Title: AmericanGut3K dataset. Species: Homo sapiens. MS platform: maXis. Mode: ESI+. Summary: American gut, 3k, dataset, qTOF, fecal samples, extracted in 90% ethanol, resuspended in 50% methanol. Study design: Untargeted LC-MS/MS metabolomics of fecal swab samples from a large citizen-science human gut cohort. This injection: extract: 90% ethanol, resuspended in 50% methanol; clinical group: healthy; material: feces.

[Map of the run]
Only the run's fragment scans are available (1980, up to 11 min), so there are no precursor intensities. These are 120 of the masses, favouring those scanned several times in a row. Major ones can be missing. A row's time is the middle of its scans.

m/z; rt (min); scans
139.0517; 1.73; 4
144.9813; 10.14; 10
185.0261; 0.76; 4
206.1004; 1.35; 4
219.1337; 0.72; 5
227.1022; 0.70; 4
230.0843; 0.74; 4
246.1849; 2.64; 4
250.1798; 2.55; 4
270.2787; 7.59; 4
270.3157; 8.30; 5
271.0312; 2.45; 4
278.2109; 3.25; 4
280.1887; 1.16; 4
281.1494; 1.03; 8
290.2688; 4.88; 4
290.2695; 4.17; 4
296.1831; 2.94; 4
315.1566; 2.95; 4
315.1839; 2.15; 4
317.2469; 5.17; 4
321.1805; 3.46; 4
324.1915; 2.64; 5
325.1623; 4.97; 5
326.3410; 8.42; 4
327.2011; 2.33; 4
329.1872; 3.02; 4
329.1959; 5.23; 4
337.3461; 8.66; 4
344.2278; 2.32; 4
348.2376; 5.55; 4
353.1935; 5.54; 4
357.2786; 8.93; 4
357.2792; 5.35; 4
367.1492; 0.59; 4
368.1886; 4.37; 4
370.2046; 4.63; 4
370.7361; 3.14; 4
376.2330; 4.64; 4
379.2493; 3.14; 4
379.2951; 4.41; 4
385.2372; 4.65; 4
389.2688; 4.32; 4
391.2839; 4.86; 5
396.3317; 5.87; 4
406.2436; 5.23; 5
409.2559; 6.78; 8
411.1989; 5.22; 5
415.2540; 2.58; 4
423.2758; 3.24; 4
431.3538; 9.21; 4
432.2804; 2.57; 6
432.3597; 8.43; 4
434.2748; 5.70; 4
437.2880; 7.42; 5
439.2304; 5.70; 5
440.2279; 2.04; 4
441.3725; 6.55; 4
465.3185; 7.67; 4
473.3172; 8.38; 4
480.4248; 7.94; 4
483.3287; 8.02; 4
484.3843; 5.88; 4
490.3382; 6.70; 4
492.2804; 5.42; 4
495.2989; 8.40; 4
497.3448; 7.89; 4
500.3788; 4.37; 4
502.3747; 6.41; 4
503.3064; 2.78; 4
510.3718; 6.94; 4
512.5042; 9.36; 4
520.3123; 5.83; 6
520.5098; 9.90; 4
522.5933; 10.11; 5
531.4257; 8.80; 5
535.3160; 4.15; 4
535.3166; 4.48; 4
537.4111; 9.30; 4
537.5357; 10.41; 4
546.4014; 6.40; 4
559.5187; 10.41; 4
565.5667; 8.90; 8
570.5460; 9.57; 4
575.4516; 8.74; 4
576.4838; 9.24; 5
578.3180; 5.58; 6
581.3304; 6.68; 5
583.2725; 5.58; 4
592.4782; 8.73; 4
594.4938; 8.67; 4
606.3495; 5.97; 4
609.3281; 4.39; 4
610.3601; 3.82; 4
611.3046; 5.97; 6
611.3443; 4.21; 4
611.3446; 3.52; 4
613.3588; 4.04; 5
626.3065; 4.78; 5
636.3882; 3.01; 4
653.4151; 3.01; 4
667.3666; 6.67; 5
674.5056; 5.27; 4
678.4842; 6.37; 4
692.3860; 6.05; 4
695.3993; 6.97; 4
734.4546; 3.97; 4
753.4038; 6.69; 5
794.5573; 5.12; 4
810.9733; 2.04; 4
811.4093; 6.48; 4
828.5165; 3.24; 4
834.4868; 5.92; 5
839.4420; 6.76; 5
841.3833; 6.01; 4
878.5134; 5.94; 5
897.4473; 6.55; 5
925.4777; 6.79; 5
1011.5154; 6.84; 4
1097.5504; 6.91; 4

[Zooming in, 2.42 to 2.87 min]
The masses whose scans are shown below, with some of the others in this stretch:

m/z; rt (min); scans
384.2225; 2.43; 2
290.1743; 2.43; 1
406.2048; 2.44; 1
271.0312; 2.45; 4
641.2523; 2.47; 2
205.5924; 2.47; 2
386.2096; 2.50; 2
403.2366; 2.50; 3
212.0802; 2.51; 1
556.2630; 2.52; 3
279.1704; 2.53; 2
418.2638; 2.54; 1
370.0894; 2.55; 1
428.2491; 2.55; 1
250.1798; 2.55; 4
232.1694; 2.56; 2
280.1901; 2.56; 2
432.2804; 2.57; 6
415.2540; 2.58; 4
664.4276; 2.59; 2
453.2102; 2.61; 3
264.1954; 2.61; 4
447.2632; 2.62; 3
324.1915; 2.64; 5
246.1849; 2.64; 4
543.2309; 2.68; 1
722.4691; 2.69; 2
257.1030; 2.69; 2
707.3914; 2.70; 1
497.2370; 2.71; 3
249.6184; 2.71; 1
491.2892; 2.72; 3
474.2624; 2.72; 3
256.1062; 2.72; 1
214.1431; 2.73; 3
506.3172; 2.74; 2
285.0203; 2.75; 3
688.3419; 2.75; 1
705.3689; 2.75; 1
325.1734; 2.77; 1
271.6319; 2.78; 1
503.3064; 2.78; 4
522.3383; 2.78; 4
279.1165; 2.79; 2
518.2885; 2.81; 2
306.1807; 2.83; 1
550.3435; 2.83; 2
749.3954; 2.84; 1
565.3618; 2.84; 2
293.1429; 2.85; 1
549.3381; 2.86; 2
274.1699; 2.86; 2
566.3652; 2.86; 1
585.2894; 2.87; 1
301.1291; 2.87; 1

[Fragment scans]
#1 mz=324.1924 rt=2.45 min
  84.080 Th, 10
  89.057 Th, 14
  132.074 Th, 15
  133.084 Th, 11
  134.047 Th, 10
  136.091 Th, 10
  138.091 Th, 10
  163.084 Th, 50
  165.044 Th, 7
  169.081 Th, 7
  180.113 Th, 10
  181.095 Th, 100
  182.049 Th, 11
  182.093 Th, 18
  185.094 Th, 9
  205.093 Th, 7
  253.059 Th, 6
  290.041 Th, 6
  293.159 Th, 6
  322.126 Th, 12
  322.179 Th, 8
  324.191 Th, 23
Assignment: Tentative composition C16H26N3O4+. Confidence 0.58.
Annotated peaks:
- 324.191 precursor
- 182.093 C10H14O3+•
- 181.095 C9H13N2O2+
- 180.113 C9H14N3O+
- 138.091 C8H12NO+
- 134.047 C7H6N2O+•
- 84.080 C5H10N+

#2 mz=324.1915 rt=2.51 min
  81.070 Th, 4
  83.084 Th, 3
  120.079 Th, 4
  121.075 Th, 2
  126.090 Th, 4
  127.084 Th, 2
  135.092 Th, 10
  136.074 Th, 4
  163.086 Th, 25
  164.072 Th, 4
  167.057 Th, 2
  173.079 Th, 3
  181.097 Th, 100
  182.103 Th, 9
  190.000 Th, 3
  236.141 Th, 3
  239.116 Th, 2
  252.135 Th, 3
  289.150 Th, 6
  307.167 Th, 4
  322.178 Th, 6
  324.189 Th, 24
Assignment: Likely formula C16H25N3O4 ([M+H]+, ion C16H26N3O4+). A better scan would help confirm this. Confidence 0.74.
Annotated peaks:
- 324.189 precursor
- 181.097 C9H13N2O2+
- 163.086 C9H11N2O+
- 135.092 C8H11N2+
- 81.070 C6H9+

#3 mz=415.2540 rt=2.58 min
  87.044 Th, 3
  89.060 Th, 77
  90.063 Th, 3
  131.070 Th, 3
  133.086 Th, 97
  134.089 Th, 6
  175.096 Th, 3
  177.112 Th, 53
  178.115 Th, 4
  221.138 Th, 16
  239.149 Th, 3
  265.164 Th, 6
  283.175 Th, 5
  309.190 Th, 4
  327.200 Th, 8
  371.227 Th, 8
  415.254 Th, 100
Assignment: Nonaethylene glycol, C18H38O10, [M+H]+, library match (level 2). SMILES OCCOCCOCCOCCOCCOCCOCCOCCOCCO.
Annotated peaks:
- 415.254 precursor
- 371.227 C16H35O9+ (C2H4O lost)
- 327.200 C14H31O8+ from *OCCOCCOCCOCCOCCOCCOCCO
- 309.190 C14H29O7+ from *CCOCCOCCOCCOCCOCCOCCO
- 283.175 C12H27O7+ from *OCCOCCOCCOCCOCCOCCO
- 265.164 C12H25O6+ from *CCOCCOCCOCCOCCOCCO
- 239.149 C10H23O6+ from *OCCOCCOCCOCCOCCO
- 221.138 C10H21O5+ from *CCOCCOCCOCCOCCO
- 175.096 C8H15O4+
- 131.070 C6H11O3+
- 89.060 C4H9O2+ from *CCOCCO
- 87.044 C4H7O2+

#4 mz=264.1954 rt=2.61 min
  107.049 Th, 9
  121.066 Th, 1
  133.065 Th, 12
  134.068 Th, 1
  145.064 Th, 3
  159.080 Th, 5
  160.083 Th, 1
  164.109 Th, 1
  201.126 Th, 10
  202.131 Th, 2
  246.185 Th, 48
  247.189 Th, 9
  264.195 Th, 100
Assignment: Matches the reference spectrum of Desvenlafaxine. Formula C16H25NO2, ion [M+H]+, structure CN(C)CC(c1ccc(O)cc1)C1(O)CCCCC1.
Annotated peaks:
- 264.195 precursor
- 246.185 C16H24NO+ (H2O lost)
- 201.126 C14H17O+
- 145.064 C10H9O+
- 133.065 C9H9O+

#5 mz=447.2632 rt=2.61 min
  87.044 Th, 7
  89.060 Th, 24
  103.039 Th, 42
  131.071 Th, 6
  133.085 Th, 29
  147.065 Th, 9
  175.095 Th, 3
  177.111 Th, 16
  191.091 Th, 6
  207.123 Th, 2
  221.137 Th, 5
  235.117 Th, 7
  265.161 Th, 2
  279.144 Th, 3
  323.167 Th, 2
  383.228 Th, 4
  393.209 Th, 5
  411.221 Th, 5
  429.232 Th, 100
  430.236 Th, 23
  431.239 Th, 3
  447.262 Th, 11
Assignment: Small ions: 131.071 C6H11O3+, 103.039 C4H7O3+, 89.060 C4H9O2+, 87.044 C4H7O2+. Commonly read as 89.060 (polyethylene glycol unit), though other structures fit. No confident formula. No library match.

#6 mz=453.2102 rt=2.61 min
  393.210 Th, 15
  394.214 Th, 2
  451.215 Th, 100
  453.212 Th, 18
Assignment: Elutes with scan 3, and together they fit one molecule, C18H38O10, as [M+H]+ there and [M+K]+ here. So this ion is probably C18H38KO10+.

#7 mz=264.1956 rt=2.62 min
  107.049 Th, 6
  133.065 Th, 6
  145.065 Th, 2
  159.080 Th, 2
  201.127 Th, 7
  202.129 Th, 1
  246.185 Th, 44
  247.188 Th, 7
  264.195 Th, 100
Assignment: Neutral formula C16H25NO2 ([M+H]+); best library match Desvenlafaxine, SMILES CN(C)CC(c1ccc(O)cc1)C1(O)CCCCC1.
Annotated peaks:
- 264.195 precursor
- 246.185 C16H24NO+ (H2O lost)
- 201.127 C14H17O+
- 145.065 C10H9O+
- 133.065 C9H9O+

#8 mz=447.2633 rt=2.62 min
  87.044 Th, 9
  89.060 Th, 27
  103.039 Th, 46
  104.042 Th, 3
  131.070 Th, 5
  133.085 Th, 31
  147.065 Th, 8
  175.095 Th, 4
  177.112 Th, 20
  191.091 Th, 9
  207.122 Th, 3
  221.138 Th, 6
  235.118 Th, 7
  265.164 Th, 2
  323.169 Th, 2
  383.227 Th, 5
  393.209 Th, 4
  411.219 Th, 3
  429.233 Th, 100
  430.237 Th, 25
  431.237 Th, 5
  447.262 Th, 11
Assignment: Small ions: 103.039 C4H7O3+, 89.060 C4H9O2+, 87.044 C4H7O2+. Commonly read as 89.060 (polyethylene glycol unit), though other structures fit. No confident formula. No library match.

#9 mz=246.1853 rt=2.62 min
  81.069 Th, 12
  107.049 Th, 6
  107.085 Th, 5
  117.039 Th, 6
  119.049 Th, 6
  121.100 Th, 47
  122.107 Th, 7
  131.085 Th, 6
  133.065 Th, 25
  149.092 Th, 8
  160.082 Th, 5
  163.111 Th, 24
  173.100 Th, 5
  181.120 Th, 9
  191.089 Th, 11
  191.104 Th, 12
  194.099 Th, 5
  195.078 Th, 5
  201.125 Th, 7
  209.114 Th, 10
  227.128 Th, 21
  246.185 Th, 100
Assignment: Elutes with scan 4, and together they fit one molecule, C16H25NO2, as [M+H]+ there and [M+H-H2O]+ here. That would make the ion C16H24NO+.
Annotated peaks:
- 246.185 precursor
- 163.111 C11H15O+ (C5H9N lost)
- 133.065 C9H9O+
- 131.085 C10H11+
- 121.100 C9H13+
- 119.049 C8H7O+
- 107.085 C8H11+
- 107.049 C7H7O+
- 81.069 C6H9+

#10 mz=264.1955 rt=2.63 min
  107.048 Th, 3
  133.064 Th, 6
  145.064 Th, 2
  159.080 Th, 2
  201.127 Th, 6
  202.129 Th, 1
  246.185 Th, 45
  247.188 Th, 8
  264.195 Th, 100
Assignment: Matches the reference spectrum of Desvenlafaxine. Formula C16H25NO2, ion [M+H]+, structure CN(C)CC(c1ccc(O)cc1)C1(O)CCCCC1.
Annotated peaks:
- 264.195 precursor
- 246.185 C16H24NO+ (H2O lost)
- 201.127 C14H17O+
- 145.064 C10H9O+
- 133.064 C9H9O+

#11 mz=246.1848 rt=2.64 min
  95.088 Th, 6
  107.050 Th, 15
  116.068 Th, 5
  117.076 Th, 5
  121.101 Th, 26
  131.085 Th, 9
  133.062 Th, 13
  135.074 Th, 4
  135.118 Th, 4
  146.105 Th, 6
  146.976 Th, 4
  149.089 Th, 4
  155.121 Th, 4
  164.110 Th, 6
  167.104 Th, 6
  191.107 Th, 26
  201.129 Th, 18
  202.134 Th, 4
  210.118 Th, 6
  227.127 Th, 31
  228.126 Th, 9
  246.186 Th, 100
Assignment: Appears at about the same time as scan 4, and the two masses fit one molecule, C16H25NO2, as [M+H]+ there and [M+H-H2O]+ here. So this ion is probably C16H24NO+.

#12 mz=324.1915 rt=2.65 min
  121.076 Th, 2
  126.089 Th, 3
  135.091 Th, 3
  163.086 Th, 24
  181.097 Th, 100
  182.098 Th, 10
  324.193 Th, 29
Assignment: Tentative composition C16H26N3O4+. A better scan would help confirm this. Confidence 0.62.
Annotated peaks:
- 324.193 precursor
- 181.097 C9H13N2O2+
- 163.086 C9H11N2O+

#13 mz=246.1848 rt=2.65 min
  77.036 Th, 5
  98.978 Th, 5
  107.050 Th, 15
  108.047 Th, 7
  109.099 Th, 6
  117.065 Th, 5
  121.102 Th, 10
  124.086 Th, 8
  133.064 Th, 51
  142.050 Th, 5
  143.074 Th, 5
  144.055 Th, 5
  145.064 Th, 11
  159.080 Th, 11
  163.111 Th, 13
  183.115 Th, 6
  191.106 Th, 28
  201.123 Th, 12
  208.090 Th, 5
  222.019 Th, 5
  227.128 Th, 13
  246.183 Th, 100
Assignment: Comes out with scan 4, and together they fit one molecule, C16H25NO2, as [M+H]+ there and [M+H-H2O]+ here. That would make the ion C16H24NO+.
Annotated peaks:
- 246.183 precursor
- 163.111 C11H15O+ (C5H9N lost)
- 159.080 C11H11O+ (C5H13N lost)
- 145.064 C10H9O+
- 133.064 C9H9O+
- 107.050 C7H7O+

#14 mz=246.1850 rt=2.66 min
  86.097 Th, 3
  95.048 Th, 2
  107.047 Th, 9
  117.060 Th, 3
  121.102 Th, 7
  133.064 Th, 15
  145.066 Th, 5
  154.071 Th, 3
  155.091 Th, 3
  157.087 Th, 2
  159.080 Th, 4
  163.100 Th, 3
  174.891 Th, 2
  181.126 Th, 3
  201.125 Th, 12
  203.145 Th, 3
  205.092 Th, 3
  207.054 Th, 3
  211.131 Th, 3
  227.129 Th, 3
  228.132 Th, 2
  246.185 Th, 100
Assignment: Appears at about the same time as scan 4, and the two masses fit one molecule, C16H25NO2, as [M+H]+ there and [M+H-H2O]+ here. So this ion is probably C16H24NO+.

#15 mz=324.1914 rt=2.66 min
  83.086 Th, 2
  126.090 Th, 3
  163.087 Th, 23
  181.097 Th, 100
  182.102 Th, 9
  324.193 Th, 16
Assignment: Tentative composition C16H26N3O4+. A better scan would help confirm this. Confidence 0.74.
Annotated peaks:
- 324.193 precursor
- 181.097 C9H13N2O2+
- 163.087 C9H11N2O+

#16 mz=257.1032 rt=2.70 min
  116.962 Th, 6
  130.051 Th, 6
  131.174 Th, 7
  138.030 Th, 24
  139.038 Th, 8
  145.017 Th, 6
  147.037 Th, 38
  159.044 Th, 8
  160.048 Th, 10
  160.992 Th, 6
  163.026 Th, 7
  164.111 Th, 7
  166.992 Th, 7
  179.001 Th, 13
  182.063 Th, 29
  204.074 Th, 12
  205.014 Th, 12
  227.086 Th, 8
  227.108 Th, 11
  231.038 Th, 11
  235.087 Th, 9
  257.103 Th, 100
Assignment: No confident formula. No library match.

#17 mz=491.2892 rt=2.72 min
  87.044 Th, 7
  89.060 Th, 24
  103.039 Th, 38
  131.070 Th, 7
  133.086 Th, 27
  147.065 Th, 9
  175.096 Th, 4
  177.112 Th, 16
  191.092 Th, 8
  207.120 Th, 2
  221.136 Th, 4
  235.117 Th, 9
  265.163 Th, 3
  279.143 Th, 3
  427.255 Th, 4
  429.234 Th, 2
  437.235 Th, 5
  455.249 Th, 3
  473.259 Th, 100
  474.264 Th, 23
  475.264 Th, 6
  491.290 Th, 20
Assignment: Tentative composition C28H44O5P+. The call may need more than this one scan.

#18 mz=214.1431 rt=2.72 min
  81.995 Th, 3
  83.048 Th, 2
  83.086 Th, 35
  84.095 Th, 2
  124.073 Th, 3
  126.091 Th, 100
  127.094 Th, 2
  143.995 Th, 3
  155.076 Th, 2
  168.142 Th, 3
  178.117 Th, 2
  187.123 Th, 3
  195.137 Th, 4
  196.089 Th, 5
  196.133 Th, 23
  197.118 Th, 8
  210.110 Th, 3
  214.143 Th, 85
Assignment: Likely formula C11H19NO3 ([M+H]+, ion C11H20NO3+). A better scan would help confirm this. Confidence 0.91.
Annotated peaks:
- 214.143 precursor
- 196.133 C11H18NO2+ (H2O lost)
- 126.091 C7H12NO+ (C4H8O2 lost)
- 83.086 C6H11+

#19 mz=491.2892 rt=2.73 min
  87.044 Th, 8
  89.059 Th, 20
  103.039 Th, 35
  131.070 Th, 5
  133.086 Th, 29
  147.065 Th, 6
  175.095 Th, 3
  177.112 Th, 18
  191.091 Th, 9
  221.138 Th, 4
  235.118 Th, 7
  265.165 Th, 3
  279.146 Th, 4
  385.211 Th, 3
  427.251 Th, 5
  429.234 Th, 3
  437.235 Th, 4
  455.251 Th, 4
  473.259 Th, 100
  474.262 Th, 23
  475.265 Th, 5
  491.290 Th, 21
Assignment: Tentative composition C28H44O5P+. The call may need more than this one scan.

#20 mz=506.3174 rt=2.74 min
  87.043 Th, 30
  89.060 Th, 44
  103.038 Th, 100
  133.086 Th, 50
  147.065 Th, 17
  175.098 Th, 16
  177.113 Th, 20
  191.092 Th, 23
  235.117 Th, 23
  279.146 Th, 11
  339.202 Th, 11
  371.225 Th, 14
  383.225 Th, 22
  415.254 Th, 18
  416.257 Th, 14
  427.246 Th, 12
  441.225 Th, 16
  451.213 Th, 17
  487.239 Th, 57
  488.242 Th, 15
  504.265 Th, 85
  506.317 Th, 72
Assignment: Composition C21H48NO12+; not identified further. Confidence 0.95.
Annotated peaks:
- 506.317 precursor
- 415.254 C18H39O10+ (C3H9NO2 lost)
- 371.225 C16H35O9+
- 235.117 C10H19O6+
- 191.092 C11H13NO2+•
- 175.098 C11H13NO+•
- 147.065 C6H11O4+
- 103.038 C4H7O3+
- 89.060 C4H9O2+
- 87.043 C4H7O2+

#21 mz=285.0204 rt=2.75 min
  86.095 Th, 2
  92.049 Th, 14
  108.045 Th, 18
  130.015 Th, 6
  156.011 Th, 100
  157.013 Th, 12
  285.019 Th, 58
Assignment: [M+H]+ of C10H9ClN4O2S: Sulfachloropyridazine, Nc1ccc(S(=O)(=O)Nc2ccc(Cl)nn2)cc1. Confidence 0.90. Class: Benzene and substituted derivatives.
Ranked candidates for C10H9ClN4O2S [M+H]+:
- Sulfachloropyridazine, Nc1ccc(S(=O)(=O)Nc2ccc(Cl)nn2)cc1: 0.90
- Sulfaclozine, Nc1ccc(S(=O)(=O)Nc2cncc(Cl)n2)cc1: 0.04
- none of these: 0.06
Annotated peaks:
- 285.019 precursor
- 156.011 C6H6NO2S+ from *S(=O)(=O)c1ccc(N)cc1
- 130.015 C4H5ClN3+ from *Nc1ccc(Cl)nn1
- 108.045 C6H6NO+
- 92.049 C6H6N+ from *c1ccc(N)cc1

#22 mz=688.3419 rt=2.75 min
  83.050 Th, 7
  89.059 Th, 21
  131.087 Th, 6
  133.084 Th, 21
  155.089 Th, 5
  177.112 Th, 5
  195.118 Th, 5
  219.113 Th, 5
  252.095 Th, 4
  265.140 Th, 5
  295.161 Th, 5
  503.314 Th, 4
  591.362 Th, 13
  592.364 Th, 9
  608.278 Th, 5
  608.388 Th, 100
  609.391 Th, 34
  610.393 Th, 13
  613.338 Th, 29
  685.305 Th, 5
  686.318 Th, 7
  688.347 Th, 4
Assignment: Small ions: 89.059 C4H9O2+, 83.050 C5H7O+. Commonly read as 89.059 (polyethylene glycol unit), though other structures fit. No confident formula. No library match.

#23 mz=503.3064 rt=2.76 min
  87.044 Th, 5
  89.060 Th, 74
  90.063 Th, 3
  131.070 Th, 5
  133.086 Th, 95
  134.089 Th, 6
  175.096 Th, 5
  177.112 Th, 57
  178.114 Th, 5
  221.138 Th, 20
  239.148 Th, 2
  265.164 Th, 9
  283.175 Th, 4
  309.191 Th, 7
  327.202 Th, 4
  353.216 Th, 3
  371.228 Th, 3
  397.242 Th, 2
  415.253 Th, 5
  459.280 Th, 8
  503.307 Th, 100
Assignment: Neutral formula C22H46O12 ([M+H]+); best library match undecaethylene glycol, SMILES OCCOCCOCCOCCOCCOCCOCCOCCOCCOCCOCCO. Compound class: Organic oxygen compounds > Organooxygen compounds.
Annotated peaks:
- 503.307 precursor
- 459.280 C20H43O11+ (C2H4O lost)
- 327.202 C14H31O8+ from *OCCOCCOCCOCCOCCOCCOCCO
- 283.175 C12H27O7+ from *OCCOCCOCCOCCOCCOCCO
- 265.164 C12H25O6+ from *CCOCCOCCOCCOCCOCCO
- 239.148 C10H23O6+ from *OCCOCCOCCOCCOCCO
- 221.138 C10H21O5+ from *CCOCCOCCOCCOCCO
- 175.096 C8H15O4+
- 131.070 C6H11O3+
- 89.060 C4H9O2+ from *CCOCCO
- 87.044 C4H7O2+

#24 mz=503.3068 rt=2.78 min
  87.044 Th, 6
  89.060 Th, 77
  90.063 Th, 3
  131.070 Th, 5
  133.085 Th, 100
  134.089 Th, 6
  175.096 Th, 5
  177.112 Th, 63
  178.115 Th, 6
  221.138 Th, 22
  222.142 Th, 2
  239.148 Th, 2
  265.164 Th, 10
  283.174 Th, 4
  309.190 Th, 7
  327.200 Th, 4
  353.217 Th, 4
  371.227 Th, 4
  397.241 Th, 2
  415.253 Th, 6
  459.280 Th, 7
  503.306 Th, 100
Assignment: [M+H]+ of undecaethylene glycol (C22H46O12); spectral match. OCCOCCOCCOCCOCCOCCOCCOCCOCCOCCOCCO. Compound class: Organic oxygen compounds > Organooxygen compounds.
Annotated peaks:
- 503.306 precursor
- 459.280 C20H43O11+ (C2H4O lost)
- 327.200 C14H31O8+ from *OCCOCCOCCOCCOCCOCCOCCO
- 283.174 C12H27O7+ from *OCCOCCOCCOCCOCCOCCO
- 265.164 C12H25O6+ from *CCOCCOCCOCCOCCOCCO
- 239.148 C10H23O6+ from *OCCOCCOCCOCCOCCO
- 221.138 C10H21O5+ from *CCOCCOCCOCCOCCO
- 175.096 C8H15O4+
- 131.070 C6H11O3+
- 89.060 C4H9O2+ from *CCOCCO
- 87.044 C4H7O2+

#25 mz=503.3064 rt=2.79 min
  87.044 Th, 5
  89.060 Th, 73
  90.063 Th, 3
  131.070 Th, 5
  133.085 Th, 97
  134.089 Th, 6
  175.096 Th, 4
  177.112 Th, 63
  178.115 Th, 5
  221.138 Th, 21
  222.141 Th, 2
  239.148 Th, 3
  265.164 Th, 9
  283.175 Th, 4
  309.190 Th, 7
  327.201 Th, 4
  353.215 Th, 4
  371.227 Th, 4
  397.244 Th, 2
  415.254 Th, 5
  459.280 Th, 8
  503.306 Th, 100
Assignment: undecaethylene glycol, C22H46O12, [M+H]+, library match (level 2). SMILES OCCOCCOCCOCCOCCOCCOCCOCCOCCOCCOCCO.
Annotated peaks:
- 503.306 precursor
- 327.201 C14H31O8+ from *OCCOCCOCCOCCOCCOCCOCCO
- 283.175 C12H27O7+ from *OCCOCCOCCOCCOCCOCCO
- 265.164 C12H25O6+ from *CCOCCOCCOCCOCCOCCO
- 239.148 C10H23O6+ from *OCCOCCOCCOCCOCCO
- 221.138 C10H21O5+ from *CCOCCOCCOCCOCCO
- 175.096 C8H15O4+
- 131.070 C6H11O3+
- 89.060 C4H9O2+ from *CCOCCO
- 87.044 C4H7O2+

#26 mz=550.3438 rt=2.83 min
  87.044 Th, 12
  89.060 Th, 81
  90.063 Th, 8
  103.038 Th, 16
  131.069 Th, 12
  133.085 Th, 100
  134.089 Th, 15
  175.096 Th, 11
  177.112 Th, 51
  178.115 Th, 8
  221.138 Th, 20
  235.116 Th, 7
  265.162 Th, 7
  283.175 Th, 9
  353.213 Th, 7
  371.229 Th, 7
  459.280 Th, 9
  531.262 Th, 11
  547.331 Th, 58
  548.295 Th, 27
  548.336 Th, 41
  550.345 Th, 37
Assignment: Likely formula C23H48O13 ([M+NH4]+, ion C23H52NO13+). Confidence 0.97. Class: Organooxygen compounds.
Ranked candidates for C23H48O13 [M+NH4]+:
- OCCOCCOCCOCCOCCOCCOCCOCCOCCOCCOCCOCO (in silico): 0.06
- OCCOCCOCCOCCOCCOCCOCCOCCOCCOCCOCC(O)CO (in silico): 0.05
- none of these: 0.89
Annotated peaks:
- 550.345 precursor
- 459.280 C20H43O11+ (C3H9NO2 lost)
- 371.229 C16H35O9+
- 283.175 C12H27O7+
- 235.116 C10H19O6+
- 221.138 C10H21O5+
- 175.096 C8H15O4+
- 131.069 C6H11O3+
- 103.038 C4H7O3+
- 89.060 C4H9O2+
- 87.044 C4H7O2+

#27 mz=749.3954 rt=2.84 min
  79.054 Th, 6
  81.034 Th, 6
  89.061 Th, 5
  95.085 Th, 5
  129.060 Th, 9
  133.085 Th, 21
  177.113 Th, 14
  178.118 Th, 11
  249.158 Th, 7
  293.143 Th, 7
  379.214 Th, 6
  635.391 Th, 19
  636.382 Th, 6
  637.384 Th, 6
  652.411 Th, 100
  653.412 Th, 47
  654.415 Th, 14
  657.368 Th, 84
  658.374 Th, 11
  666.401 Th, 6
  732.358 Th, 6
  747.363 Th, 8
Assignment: Small ions: 95.085 C7H11+, 81.034 C5H5O+, 79.054 C6H7+. No confident formula. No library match.

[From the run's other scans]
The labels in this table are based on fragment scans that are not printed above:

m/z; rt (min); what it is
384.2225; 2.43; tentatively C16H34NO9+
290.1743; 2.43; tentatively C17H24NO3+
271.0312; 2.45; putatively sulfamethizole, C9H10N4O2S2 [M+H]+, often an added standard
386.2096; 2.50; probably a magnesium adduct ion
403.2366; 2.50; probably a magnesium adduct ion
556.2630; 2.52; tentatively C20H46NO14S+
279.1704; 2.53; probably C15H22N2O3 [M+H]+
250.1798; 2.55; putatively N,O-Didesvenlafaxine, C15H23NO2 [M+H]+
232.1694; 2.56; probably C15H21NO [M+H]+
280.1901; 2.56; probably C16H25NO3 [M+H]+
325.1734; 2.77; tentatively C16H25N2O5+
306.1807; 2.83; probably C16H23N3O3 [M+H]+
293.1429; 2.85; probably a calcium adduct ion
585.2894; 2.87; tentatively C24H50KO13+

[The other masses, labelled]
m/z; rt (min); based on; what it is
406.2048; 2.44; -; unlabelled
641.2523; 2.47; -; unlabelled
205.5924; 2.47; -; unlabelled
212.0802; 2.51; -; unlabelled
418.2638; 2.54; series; probably a PEG-type polymer or detergent, one of a series 44.026 Da apart in neutral mass
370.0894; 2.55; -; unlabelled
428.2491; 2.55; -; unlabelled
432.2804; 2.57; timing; probably [M+NH4]+ of the molecule that gives 415.2540 (putatively Nonaethylene glycol), usually a lab contaminant
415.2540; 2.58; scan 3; putatively Nonaethylene glycol, C18H38O10 [M+H]+, usually a lab contaminant
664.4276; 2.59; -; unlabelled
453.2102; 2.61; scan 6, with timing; probably [M+K]+ of the molecule that gives 415.2540 (putatively Nonaethylene glycol), usually a lab contaminant
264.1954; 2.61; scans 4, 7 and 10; putatively Desvenlafaxine, C16H25NO2 [M+H]+
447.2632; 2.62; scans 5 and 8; unlabelled
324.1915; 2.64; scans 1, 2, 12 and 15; probably C16H25N3O4 [M+H]+
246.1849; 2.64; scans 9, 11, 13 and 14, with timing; probably [M+H-H2O]+ of the molecule that gives 264.1954 (putatively Desvenlafaxine)
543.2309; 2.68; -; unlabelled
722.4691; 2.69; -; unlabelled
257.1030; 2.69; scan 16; unlabelled
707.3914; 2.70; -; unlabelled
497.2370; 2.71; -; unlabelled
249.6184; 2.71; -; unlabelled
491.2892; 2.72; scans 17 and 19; tentatively C28H44O5P+
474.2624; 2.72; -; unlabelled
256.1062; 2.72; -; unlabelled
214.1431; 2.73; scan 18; probably C11H19NO3 [M+H]+
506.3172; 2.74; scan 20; C21H48NO12+, in a PEG-type series, so probably a contaminant
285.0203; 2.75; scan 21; Sulfachloropyridazine, C10H9ClN4O2S [M+H]+, often an added standard
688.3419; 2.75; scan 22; unlabelled
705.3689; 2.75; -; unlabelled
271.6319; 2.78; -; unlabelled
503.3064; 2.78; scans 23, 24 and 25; putatively undecaethylene glycol, C22H46O12 [M+H]+, usually a lab contaminant
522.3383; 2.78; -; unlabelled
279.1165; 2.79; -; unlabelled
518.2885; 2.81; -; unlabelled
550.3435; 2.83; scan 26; probably C23H48O13 [M+NH4]+, in a PEG-type series, so probably a contaminant
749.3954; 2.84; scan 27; unlabelled
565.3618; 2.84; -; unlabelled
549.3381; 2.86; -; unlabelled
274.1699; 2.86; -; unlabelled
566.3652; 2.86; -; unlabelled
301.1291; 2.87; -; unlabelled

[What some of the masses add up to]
- At 2.58 min, 3 masses probably come from one molecule, putatively Nonaethylene glycol (C18H38O10), usually a lab contaminant: 415.2540 [M+H]+, 432.2804 [M+NH4]+ and 453.2102 [M+K]+.
- At 2.61 min, 2 masses probably come from one molecule, putatively Desvenlafaxine (C16H25NO2): 264.1954 [M+H]+ and 246.1849 [M+H-H2O]+.